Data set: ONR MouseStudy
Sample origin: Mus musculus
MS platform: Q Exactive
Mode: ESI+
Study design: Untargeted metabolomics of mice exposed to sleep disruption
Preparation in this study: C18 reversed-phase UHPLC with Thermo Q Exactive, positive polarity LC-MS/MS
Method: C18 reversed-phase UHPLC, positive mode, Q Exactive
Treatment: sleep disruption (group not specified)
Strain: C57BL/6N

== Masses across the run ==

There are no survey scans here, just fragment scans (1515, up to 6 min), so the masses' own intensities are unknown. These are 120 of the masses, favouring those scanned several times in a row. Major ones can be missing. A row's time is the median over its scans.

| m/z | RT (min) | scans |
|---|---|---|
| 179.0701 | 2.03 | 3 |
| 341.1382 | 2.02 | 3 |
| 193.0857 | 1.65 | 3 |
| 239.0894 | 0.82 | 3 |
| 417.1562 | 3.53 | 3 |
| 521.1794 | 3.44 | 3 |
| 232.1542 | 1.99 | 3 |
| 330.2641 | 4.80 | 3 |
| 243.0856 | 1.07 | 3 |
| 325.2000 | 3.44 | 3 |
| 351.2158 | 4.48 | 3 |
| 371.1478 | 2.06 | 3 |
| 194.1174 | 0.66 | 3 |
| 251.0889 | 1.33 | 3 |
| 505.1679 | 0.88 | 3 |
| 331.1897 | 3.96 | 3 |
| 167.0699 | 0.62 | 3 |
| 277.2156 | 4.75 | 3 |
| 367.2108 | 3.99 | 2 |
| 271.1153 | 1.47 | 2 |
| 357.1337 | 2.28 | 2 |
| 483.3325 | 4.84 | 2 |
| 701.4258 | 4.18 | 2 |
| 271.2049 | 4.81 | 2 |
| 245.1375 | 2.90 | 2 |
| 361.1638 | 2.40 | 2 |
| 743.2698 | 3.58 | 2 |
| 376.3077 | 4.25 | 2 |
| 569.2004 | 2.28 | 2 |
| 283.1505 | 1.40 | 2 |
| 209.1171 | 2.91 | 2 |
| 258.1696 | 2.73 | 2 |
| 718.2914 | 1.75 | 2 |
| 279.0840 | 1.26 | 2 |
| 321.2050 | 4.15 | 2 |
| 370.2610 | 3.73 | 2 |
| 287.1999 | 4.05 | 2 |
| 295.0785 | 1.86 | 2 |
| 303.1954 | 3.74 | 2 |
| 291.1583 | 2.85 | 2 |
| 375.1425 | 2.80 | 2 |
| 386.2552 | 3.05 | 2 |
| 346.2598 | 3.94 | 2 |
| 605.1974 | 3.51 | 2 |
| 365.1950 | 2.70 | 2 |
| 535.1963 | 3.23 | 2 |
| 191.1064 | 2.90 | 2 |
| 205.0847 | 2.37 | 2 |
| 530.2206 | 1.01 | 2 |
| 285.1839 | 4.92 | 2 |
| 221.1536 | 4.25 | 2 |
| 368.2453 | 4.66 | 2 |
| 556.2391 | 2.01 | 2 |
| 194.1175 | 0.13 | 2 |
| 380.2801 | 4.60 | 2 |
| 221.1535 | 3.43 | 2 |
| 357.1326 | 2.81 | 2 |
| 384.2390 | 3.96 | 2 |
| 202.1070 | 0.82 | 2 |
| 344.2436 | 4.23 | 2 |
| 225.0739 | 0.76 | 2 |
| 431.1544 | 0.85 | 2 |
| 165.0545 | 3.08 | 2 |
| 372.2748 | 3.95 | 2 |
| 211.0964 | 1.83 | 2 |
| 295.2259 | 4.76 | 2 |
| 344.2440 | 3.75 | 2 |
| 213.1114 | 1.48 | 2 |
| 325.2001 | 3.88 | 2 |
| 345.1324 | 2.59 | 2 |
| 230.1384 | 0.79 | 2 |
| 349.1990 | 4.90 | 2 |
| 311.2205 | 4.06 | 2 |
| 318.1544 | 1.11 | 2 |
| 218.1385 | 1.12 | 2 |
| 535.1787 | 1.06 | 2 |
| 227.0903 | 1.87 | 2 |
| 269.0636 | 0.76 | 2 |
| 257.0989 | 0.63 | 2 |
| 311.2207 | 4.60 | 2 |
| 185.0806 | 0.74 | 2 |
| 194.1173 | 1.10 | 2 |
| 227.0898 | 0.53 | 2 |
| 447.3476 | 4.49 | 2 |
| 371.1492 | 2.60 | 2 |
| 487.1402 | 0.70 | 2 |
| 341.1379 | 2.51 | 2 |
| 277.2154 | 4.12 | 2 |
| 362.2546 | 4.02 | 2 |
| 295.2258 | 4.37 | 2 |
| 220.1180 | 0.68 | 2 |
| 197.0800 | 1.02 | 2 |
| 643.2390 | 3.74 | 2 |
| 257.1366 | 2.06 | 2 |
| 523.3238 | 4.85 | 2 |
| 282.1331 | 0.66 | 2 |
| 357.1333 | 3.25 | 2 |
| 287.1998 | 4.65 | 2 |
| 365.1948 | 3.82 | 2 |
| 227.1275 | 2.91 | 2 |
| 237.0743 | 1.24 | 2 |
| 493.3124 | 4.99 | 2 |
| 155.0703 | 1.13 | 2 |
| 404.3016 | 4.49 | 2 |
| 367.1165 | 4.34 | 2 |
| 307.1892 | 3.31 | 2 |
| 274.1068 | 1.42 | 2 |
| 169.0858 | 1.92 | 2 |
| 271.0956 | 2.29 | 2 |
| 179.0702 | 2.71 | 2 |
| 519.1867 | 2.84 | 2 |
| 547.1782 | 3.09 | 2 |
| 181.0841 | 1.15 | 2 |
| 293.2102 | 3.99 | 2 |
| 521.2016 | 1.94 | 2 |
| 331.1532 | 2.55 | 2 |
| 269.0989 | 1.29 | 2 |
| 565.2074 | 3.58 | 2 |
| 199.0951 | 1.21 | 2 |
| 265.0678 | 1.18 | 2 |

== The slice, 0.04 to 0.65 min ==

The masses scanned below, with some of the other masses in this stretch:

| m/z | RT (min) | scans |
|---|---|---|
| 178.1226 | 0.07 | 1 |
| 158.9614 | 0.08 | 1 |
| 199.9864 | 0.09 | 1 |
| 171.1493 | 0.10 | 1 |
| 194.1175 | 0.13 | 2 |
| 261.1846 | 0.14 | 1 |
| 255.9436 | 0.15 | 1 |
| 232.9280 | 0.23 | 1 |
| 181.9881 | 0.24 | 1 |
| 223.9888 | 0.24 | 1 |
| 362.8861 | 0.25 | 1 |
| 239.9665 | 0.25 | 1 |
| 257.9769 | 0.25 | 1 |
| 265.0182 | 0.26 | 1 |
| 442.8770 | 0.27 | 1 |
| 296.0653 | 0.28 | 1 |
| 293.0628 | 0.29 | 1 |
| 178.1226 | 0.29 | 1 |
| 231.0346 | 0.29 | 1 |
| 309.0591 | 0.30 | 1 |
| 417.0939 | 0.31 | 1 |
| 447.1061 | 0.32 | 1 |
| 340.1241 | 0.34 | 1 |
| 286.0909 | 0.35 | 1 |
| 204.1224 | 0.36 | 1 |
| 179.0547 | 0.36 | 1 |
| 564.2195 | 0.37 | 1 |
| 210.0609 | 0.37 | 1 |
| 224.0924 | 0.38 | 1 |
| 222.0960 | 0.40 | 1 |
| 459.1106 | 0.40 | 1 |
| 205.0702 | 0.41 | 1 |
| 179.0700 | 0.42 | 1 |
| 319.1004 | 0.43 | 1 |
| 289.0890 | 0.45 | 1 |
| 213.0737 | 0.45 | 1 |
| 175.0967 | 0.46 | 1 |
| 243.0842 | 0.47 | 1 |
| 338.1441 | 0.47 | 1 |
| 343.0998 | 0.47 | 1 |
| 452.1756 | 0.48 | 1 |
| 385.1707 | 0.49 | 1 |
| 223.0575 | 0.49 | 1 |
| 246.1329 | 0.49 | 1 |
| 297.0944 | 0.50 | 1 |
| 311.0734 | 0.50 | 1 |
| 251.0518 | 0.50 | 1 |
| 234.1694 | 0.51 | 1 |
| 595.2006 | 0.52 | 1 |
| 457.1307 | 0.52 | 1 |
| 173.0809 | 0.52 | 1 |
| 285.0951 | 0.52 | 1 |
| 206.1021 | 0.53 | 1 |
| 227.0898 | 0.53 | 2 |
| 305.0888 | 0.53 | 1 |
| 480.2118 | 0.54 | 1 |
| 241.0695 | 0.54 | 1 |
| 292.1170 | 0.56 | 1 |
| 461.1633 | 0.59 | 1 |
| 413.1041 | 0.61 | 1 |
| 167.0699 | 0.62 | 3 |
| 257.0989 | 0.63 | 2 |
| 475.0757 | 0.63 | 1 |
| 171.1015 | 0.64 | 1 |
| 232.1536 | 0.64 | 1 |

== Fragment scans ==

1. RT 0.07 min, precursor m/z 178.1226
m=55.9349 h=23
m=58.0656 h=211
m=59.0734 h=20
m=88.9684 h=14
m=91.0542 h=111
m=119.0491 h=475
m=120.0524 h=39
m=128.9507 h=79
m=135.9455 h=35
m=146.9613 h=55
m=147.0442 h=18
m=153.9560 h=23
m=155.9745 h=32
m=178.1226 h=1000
[M]+ of C11H16NO; a weak lead is trimethyl(phenacyl)azanium, C[N+](C)(C)CC(=O)c1ccccc1 or something close to it.
Possible structures for C11H16NO [M]+ (probability): trimethyl(phenacyl)azanium, C[N+](C)(C)CC(=O)c1ccccc1, p=44%; other, p=56%
Fragment ions: 58.0656 = C3H8N+ (C8H8O lost); 91.0542 = C7H7+ (C4H9NO lost); 119.0491 = C8H7O+ (C3H9N lost); 178.1226 = C11H16NO+ precursor

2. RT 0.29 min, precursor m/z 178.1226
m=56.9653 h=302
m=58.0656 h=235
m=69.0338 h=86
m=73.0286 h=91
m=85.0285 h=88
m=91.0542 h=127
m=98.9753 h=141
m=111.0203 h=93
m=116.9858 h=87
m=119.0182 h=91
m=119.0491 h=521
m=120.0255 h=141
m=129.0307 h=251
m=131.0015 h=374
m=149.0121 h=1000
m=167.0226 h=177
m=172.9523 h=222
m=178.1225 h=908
Likely formula C11H15NO ([M+H]+, ion C11H16NO+). Some main peaks are unassigned, so the spectrum may be mixed.

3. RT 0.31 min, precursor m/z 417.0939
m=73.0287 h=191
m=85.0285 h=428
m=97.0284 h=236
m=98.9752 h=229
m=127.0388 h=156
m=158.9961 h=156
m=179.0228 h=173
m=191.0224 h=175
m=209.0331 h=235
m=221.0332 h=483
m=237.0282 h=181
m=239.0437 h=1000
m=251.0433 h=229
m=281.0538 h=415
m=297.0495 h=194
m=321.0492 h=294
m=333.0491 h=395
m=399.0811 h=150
Reads as metal adduct ion.

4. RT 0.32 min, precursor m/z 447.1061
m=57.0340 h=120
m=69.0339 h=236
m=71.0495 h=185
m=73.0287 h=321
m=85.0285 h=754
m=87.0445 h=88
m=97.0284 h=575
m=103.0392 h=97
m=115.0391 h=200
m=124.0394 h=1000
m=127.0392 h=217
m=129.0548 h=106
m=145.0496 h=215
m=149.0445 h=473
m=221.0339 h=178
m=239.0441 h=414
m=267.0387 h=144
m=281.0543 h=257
Ranked ion formulas (unconfirmed): C17H23N2O10S+ 0.72. Top candidate: [M+H]+ of C17H22N2O10S. If C17H23N2O10S+: peaks explained: 281.0543 C15H9N2O4+, 239.0441 C13H7N2O3+, 149.0445 C5H9O5+, 145.0496 C6H9O4+, 129.0548 C6H9O3+, 127.0392 C6H7O3+, 124.0394 C6H6NO2+, 115.0391 C5H7O3+, 103.0392 C4H7O3+, 97.0284 C5H5O2+, 87.0445 C4H7O2+, 85.0285 C4H5O2+, 73.0287 C3H5O2+, 71.0495 C4H7O+, 69.0339 C4H5O+, 57.0340 C3H5O+. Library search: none.

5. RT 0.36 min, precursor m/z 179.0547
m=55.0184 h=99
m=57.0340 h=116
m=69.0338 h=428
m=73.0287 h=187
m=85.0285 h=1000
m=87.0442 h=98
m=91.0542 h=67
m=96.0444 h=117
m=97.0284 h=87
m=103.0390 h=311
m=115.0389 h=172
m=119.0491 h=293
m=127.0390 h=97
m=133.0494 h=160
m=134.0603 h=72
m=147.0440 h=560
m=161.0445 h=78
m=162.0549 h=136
Composition C6H11O6+; not identified further.
Fragment ions: 55.0184 = C3H3O+ (C3H8O5 lost); 57.0340 = C3H5O+ (C3H6O5 lost); 69.0338 = C4H5O+ (C2H6O5 lost); 73.0287 = C3H5O2+ (C3H6O4 lost); 85.0285 = C4H5O2+ (C2H6O4 lost); 87.0442 = C4H7O2+ (C2H4O4 lost); 97.0284 = C5H5O2+; 103.0390 = C4H7O3+ (C2H4O3 lost); 115.0389 = C5H7O3+ (CH2O2 + H2O lost); 133.0494 = C5H9O4+ (CH2O2 lost); 161.0445 = C6H9O5+ (H2O lost)

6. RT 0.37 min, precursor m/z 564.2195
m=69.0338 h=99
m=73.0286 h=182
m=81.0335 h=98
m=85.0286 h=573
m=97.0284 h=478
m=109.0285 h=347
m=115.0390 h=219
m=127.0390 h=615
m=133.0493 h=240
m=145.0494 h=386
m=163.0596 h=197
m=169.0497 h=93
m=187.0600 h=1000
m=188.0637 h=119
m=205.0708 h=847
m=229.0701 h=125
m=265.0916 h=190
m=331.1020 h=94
Ranked ion formulas (unconfirmed): C24H39NO12P+ 0.56. If C24H39NO12P+: assigned product ions: 331.1020 C14H19O9+, 265.0916 C10H17O8+, 229.0701 C10H13O6+, 205.0708 C8H13O6+, 187.0600 C8H11O5+, 169.0497 C8H9O4+, 163.0596 C6H11O5+, 145.0494 C6H9O4+, 133.0493 C5H9O4+, 127.0390 C6H7O3+, 115.0390 C5H7O3+, 109.0285 C6H5O2+, 97.0284 C5H5O2+, 85.0286 C4H5O2+, 81.0335 C5H5O+, 73.0286 C3H5O2+, 69.0338 C4H5O+. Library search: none.

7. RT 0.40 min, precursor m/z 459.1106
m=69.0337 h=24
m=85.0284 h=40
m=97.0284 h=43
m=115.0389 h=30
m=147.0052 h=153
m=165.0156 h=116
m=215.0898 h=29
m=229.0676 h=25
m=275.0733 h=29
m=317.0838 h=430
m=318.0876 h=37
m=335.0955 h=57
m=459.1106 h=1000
Likely formula C17H24O13 ([M+Na]+, ion C17H24NaO13+).
Fragment ions: 69.0337 = C4H5O+; 85.0284 = C4H5O2+; 97.0284 = C5H5O2+; 115.0389 = C5H7O3+; 147.0052 = C6H4NaO3+; 165.0156 = C6H6NaO4+; 215.0898 = C8H16NaO5+; 229.0676 = C8H14NaO6+; 275.0733 = C9H16NaO8+ (C8H8O5 lost); 317.0838 = C11H18NaO9+ (C6H6O4 lost); 459.1106 = C17H24NaO13+ precursor

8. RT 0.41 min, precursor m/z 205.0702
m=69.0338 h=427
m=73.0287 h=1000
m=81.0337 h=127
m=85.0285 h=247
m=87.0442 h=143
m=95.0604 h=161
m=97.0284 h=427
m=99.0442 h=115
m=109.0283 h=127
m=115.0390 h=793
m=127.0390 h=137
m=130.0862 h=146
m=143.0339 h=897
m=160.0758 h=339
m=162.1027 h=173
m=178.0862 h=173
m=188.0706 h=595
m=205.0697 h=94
Composition C8H13O6+; not identified further.
Fragment ions: 69.0338 = C4H5O+ (C4H8O5 lost); 73.0287 = C3H5O2+ (C5H8O4 lost); 81.0337 = C5H5O+ (C3H8O5 lost); 85.0285 = C4H5O2+ (C4H8O4 lost); 87.0442 = C4H7O2+ (C4H6O4 lost); 97.0284 = C5H5O2+ (C3H8O4 lost); 99.0442 = C5H7O2+ (C3H6O4 lost); 109.0283 = C6H5O2+; 115.0390 = C5H7O3+ (C3H6O3 lost); 127.0390 = C6H7O3+ (C2H6O3 lost); 143.0339 = C6H7O4+ (C2H6O2 lost); 205.0697 = C8H13O6+ precursor

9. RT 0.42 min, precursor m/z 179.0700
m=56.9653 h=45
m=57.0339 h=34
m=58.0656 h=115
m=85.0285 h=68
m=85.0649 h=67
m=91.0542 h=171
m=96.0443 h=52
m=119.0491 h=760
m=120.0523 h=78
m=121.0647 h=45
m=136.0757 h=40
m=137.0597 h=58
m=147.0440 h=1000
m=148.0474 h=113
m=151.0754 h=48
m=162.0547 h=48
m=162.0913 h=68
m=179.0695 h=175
Composition C10H11O3+; not identified further.
Fragment ions: 85.0285 = C4H5O2+ (C6H6O lost); 91.0542 = C7H7+ (C3H4O3 lost); 119.0491 = C8H7O+ (C2H4O2 lost); 121.0647 = C8H9O+ (C2H2O2 lost); 147.0440 = C9H7O2+ (CH4O lost); 151.0754 = C9H11O2+ (CO lost); 179.0695 = C10H11O3+ precursor

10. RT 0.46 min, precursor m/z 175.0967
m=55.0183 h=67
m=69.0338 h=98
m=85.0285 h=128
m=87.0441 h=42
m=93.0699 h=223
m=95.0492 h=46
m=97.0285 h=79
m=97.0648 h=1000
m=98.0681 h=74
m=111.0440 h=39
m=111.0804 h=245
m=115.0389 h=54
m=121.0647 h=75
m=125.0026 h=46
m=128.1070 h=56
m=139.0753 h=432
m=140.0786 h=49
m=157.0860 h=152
Likely formula C8H14O4 ([M+H]+, ion C8H15O4+).
Fragment ions: 55.0183 = C3H3O+ (C5H12O3 lost); 69.0338 = C4H5O+ (C4H10O3 lost); 85.0285 = C4H5O2+ (C4H10O2 lost); 87.0441 = C4H7O2+ (C4H8O2 lost); 93.0699 = C7H9+; 95.0492 = C6H7O+; 97.0285 = C5H5O2+; 97.0648 = C6H9O+ (C2H6O3 lost); 111.0804 = C7H11O+ (CH2O2 + H2O lost); 115.0389 = C5H7O3+ (C3H8O lost); 121.0647 = C8H9O+ (3 H2O lost); 139.0753 = C8H11O2+ (2 H2O lost); 157.0860 = C8H13O3+ (H2O lost)

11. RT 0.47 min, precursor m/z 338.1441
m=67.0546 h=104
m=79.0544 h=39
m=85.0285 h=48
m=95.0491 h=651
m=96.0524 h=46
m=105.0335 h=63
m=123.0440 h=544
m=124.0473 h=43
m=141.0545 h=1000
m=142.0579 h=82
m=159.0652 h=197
Likely formula C13H20O9 ([M+NH4]+, ion C13H24NO9+).
Fragment ions: 67.0546 = C5H7+; 85.0285 = C4H5O2+; 95.0491 = C6H7O+; 105.0335 = C7H5O+; 123.0440 = C7H7O2+; 141.0545 = C7H9O3+ (C6H15NO6 lost); 159.0652 = C7H11O4+ (C6H13NO5 lost)

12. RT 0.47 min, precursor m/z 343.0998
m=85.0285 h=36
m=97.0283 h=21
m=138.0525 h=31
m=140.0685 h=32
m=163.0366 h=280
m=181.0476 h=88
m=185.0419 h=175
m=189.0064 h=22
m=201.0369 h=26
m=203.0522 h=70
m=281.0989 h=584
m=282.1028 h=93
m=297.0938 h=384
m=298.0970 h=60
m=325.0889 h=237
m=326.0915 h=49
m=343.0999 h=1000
Appears at about the same time as scan 11, and together they fit one molecule, C13H20O9, as [M+NH4]+ there and [M+Na]+ here. So this ion is probably C13H20NaO9+.
Fragment ions: 85.0285 = C4H5O2+; 163.0366 = C7H8NaO3+ (C6H12O6 lost); 181.0476 = C7H10NaO4+ (C6H10O5 lost); 185.0419 = C6H10NaO5+ (C7H10O4 lost); 201.0369 = C6H10NaO6+ (C7H10O3 lost); 203.0522 = C6H12NaO6+ (C7H8O3 lost); 281.0989 = C12H18NaO6+ (CH2O3 lost); 297.0938 = C12H18NaO7+ (CH2O2 lost); 325.0889 = C13H18NaO8+ (H2O lost); 343.0999 = C13H20NaO9+ precursor

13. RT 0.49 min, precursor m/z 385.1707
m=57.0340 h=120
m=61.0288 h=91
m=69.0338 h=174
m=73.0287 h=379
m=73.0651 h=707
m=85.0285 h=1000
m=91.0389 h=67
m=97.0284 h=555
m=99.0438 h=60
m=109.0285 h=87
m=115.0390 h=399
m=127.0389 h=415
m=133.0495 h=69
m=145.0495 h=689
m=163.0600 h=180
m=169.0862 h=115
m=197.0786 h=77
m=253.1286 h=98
Likely formula C15H28O11 ([M+H]+, ion C15H29O11+).
Fragment ions: 57.0340 = C3H5O+; 61.0288 = C2H5O2+; 69.0338 = C4H5O+; 73.0287 = C3H5O2+; 73.0651 = C4H9O+; 85.0285 = C4H5O2+; 91.0389 = C3H7O3+; 97.0284 = C5H5O2+; 99.0438 = C5H7O2+; 109.0285 = C6H5O2+; 115.0390 = C5H7O3+; 127.0389 = C6H7O3+; 133.0495 = C5H9O4+; 145.0495 = C6H9O4+; 163.0600 = C6H11O5+; 169.0862 = C9H13O3+; 253.1286 = C10H21O7+ (C5H8O4 lost)

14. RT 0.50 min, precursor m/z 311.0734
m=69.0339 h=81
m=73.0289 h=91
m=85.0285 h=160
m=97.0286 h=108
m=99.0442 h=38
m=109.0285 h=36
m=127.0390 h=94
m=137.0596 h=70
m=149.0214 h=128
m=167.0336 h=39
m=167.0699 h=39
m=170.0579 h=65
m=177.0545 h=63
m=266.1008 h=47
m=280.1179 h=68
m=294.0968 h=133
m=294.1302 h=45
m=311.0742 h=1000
Best ion formula, uncertain: C12H16NaO8+.
Fragment ions: 69.0339 = C4H5O+; 73.0289 = C3H5O2+; 85.0285 = C4H5O2+; 97.0286 = C5H5O2+; 99.0442 = C5H7O2+; 109.0285 = C6H5O2+; 127.0390 = C6H7O3+ (C6H9NaO5 lost); 149.0214 = C6H6NaO3+ (C6H10O5 lost); 167.0336 = C8H7O4+ (C4H9NaO4 lost); 167.0699 = C9H11O3+ (C3H5NaO5 lost); 170.0579 = C8H10O4+•; 177.0545 = C10H9O3+; 311.0742 = C12H16NaO8+ precursor

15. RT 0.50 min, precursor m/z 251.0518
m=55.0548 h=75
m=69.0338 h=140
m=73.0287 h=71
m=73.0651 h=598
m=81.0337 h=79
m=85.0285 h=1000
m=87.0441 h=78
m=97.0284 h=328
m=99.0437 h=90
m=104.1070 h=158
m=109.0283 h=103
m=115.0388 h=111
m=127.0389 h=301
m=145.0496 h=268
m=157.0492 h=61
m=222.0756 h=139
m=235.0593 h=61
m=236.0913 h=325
Low-mass fragments fit 115.0388 C5H7O3+, 97.0284 C5H5O2+, 87.0441 C4H7O2+, 85.0285 C4H5O2+, 81.0337 C5H5O+, 73.0651 C4H9O+, 73.0287 C3H5O2+, 69.0338 C4H5O+, 55.0548 C4H7+. Ranked ion formulas (unconfirmed): C8H15N2O3S2+ 0.18. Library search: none.

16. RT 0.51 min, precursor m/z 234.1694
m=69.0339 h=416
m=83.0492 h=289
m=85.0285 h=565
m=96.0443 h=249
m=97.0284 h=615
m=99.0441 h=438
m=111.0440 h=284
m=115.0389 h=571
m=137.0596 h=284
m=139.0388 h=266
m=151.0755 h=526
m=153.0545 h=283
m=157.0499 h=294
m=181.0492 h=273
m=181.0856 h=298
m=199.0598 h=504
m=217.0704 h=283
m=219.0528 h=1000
Best ion formula, uncertain: C11H24NO4+. This scan alone may not settle the call.

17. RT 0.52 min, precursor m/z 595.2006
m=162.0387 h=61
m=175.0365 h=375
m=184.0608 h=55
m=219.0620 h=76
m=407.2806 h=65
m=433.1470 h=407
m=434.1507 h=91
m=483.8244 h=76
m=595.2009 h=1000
Best ion formula, uncertain: C26H36NaO14+.
Fragment ions: 175.0365 = C8H8NaO3+; 219.0620 = C10H12NaO4+; 433.1470 = C20H26NaO9+ (C6H10O5 lost); 595.2009 = C26H36NaO14+ precursor

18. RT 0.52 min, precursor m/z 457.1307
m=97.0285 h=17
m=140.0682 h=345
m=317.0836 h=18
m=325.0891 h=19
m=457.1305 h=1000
Composition C18H26NaO12+; not identified further. This scan alone may not settle the call.

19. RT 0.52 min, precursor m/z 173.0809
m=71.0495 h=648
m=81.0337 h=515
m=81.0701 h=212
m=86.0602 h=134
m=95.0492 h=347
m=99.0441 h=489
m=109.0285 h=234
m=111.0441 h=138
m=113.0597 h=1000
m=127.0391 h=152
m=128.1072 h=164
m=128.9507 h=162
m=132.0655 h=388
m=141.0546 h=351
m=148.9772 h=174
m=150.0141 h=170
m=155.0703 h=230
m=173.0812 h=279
Composition C8H13O4+; not identified further.
Fragment ions: 71.0495 = C4H7O+ (C4H6O3 lost); 81.0337 = C5H5O+ (C3H8O3 lost); 81.0701 = C6H9+ (C2H4O4 lost); 95.0492 = C6H7O+ (C2H6O3 lost); 99.0441 = C5H7O2+ (C3H6O2 lost); 109.0285 = C6H5O2+; 111.0441 = C6H7O2+ (C2H6O2 lost); 113.0597 = C6H9O2+ (C2H4O2 lost); 127.0391 = C6H7O3+ (C2H6O lost); 141.0546 = C7H9O3+ (CH4O lost); 155.0703 = C8H11O3+ (H2O lost); 173.0812 = C8H13O4+ precursor

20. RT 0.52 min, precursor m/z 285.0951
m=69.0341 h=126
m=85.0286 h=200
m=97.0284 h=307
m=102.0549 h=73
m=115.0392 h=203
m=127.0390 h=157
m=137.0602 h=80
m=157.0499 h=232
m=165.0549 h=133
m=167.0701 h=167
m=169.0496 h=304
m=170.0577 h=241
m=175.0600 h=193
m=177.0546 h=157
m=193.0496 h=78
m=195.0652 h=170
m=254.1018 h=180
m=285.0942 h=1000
Low-mass fragments fit 127.0390 C6H7O3+, 115.0392 C5H7O3+, 102.0549 C4H8NO2+, 85.0286 C4H5O2+, 69.0341 C4H5O+. Formula: undetermined. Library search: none.

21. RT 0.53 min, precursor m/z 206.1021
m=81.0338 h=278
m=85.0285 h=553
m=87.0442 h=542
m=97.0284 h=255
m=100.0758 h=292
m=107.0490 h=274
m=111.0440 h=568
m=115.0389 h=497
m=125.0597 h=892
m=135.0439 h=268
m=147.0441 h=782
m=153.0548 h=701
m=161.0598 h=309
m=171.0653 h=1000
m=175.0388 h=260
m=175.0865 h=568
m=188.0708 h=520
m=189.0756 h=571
Composition C8H16NO5+; not identified further.
Fragment ions: 81.0338 = C5H5O+; 85.0285 = C4H5O2+ (C4H11NO3 lost); 87.0442 = C4H7O2+ (C4H9NO3 lost); 97.0284 = C5H5O2+; 107.0490 = C7H7O+; 111.0440 = C6H7O2+; 115.0389 = C5H7O3+ (C3H9NO2 lost); 125.0597 = C7H9O2+; 135.0439 = C8H7O2+; 153.0548 = C8H9O3+ (2 H2O + NH3 lost); 171.0653 = C8H11O4+ (H2O + NH3 lost); 189.0756 = C8H13O5+ (NH3 lost)

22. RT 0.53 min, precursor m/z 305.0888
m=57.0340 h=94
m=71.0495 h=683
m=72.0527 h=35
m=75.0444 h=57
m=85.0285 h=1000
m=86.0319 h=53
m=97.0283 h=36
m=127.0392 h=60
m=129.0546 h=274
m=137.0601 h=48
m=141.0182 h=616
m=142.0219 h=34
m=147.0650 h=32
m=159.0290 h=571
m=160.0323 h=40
Low-mass fragments fit 127.0392 C6H7O3+, 85.0285 C4H5O2+, 75.0444 C3H7O2+, 71.0495 C4H7O+, 57.0340 C3H5O+. Ranked ion formulas (unconfirmed): C11H18N2O6P+ 0.26. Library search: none.

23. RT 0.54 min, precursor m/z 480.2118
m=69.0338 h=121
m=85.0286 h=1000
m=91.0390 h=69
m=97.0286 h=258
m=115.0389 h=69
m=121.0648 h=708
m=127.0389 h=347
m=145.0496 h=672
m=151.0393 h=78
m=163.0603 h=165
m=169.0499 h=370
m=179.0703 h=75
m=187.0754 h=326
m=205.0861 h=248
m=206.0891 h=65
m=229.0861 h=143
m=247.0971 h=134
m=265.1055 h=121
Low-mass fragments fit 121.0648 C8H9O+, 115.0389 C5H7O3+, 97.0286 C5H5O2+, 91.0390 C3H7O3+, 85.0286 C4H5O2+, 69.0338 C4H5O+. Ranked ion formulas (unconfirmed): C26H30N3O6+ 0.17. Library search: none.

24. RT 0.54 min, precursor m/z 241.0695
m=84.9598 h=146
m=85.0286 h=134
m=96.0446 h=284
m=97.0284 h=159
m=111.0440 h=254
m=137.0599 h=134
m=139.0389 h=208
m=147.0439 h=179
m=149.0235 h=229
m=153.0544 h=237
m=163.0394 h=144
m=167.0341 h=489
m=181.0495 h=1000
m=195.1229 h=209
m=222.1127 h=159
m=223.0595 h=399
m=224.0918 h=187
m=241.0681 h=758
Composition C9H14NaO6+; not identified further. Another ion of the same compound would help confirm this.
Fragment ions: 85.0286 = C4H5O2+ (C5H9NaO4 lost); 97.0284 = C5H5O2+ (C4H9NaO4 lost); 111.0440 = C6H7O2+ (C3H7NaO4 lost); 139.0389 = C7H7O3+; 147.0439 = C9H7O2+; 149.0235 = C8H5O3+; 153.0544 = C8H9O3+; 163.0394 = C9H7O3+; 167.0341 = C8H7O4+; 181.0495 = C9H9O4+; 241.0681 = C9H14NaO6+ precursor

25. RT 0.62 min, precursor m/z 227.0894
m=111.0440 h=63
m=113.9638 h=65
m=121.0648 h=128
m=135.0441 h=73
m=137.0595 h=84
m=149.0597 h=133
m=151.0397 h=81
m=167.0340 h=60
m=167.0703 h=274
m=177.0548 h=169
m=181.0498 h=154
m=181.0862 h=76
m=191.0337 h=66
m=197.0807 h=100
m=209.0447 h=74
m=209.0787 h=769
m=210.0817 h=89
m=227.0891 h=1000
Losses from the precursor: H2O to 209.0787. Formula: undetermined. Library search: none.

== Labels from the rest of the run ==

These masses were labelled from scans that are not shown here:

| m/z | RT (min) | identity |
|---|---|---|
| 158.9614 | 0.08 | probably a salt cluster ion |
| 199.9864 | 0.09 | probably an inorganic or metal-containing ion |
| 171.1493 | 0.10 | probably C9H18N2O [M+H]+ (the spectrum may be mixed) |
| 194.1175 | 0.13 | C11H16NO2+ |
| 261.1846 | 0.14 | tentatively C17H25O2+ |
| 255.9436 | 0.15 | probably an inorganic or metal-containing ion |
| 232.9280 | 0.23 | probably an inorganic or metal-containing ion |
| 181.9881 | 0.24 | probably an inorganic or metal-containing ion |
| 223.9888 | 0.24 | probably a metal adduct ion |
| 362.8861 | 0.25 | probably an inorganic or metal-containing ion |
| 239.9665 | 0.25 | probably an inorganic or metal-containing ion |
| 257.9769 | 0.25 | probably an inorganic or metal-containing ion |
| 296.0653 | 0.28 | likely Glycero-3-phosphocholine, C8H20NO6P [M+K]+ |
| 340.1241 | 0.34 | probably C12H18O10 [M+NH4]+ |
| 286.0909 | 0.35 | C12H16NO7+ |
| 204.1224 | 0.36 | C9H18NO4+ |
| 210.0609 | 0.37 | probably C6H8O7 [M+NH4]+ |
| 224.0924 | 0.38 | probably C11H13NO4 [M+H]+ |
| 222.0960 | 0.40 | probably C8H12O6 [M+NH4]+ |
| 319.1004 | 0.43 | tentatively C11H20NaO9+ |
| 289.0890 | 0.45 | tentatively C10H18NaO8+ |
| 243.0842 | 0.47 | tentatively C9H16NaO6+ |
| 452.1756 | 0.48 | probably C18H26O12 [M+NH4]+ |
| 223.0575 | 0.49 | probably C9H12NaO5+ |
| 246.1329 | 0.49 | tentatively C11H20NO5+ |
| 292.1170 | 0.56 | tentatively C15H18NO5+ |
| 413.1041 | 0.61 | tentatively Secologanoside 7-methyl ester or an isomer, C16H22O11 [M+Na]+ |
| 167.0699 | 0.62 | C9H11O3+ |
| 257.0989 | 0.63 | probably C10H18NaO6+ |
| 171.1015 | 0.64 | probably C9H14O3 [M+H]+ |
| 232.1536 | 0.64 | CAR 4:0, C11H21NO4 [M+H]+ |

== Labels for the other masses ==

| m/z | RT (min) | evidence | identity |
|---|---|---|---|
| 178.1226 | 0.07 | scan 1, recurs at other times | tentatively trimethyl(phenacyl)azanium or an isomer, C11H16NO [M]+ (perhaps background, or a peak's tail) |
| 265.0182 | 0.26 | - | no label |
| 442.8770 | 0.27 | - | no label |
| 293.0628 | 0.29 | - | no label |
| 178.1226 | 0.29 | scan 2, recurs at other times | probably C11H15NO [M+H]+ (the spectrum may be mixed) (perhaps background, or a peak's tail) |
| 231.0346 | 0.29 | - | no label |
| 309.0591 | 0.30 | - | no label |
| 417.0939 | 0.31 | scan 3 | probably a metal adduct ion |
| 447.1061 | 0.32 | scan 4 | no label |
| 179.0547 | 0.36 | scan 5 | C6H11O6+ |
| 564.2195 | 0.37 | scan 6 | no label |
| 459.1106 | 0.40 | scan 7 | probably C17H24O13 [M+Na]+ |
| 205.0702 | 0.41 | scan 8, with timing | probably [M+H]+ of the molecule that gives 222.0960 (C8H12O6) |
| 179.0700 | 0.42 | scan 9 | C10H11O3+ |
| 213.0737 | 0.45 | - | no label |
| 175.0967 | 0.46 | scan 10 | probably C8H14O4 [M+H]+ |
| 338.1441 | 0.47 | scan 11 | probably C13H20O9 [M+NH4]+ |
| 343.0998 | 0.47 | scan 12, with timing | probably [M+Na]+ of the molecule that gives 338.1441 (C13H20O9) |
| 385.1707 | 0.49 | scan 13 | probably C15H28O11 [M+H]+ |
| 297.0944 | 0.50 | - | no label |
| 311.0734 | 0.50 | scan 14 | tentatively C12H16NaO8+ |
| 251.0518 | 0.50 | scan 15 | no label |
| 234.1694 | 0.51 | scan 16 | tentatively C11H24NO4+ |
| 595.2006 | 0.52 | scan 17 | tentatively C26H36NaO14+ |
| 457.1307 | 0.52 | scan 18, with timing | probably [M+Na]+ of the molecule that gives 452.1756 (C18H26O12) |
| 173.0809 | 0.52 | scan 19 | C8H13O4+ |
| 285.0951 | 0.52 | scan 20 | no label |
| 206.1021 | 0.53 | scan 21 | C8H16NO5+ |
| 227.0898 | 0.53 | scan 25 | no label |
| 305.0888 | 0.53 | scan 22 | no label |
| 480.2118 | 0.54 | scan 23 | no label |
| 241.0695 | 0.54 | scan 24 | probably C9H14NaO6+ |
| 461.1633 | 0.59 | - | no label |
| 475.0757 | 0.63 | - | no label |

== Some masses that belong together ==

- At 0.40 min, 2 masses probably come from one molecule, C8H12O6: 222.0960 [M+NH4]+ and 205.0702 [M+H]+.
- At 0.47 min, 2 masses probably come from one molecule, C13H20O9: 338.1441 [M+NH4]+ and 343.0998 [M+Na]+.
- At 0.48 min, 2 masses probably come from one molecule, C18H26O12: 452.1756 [M+NH4]+ and 457.1307 [M+Na]+.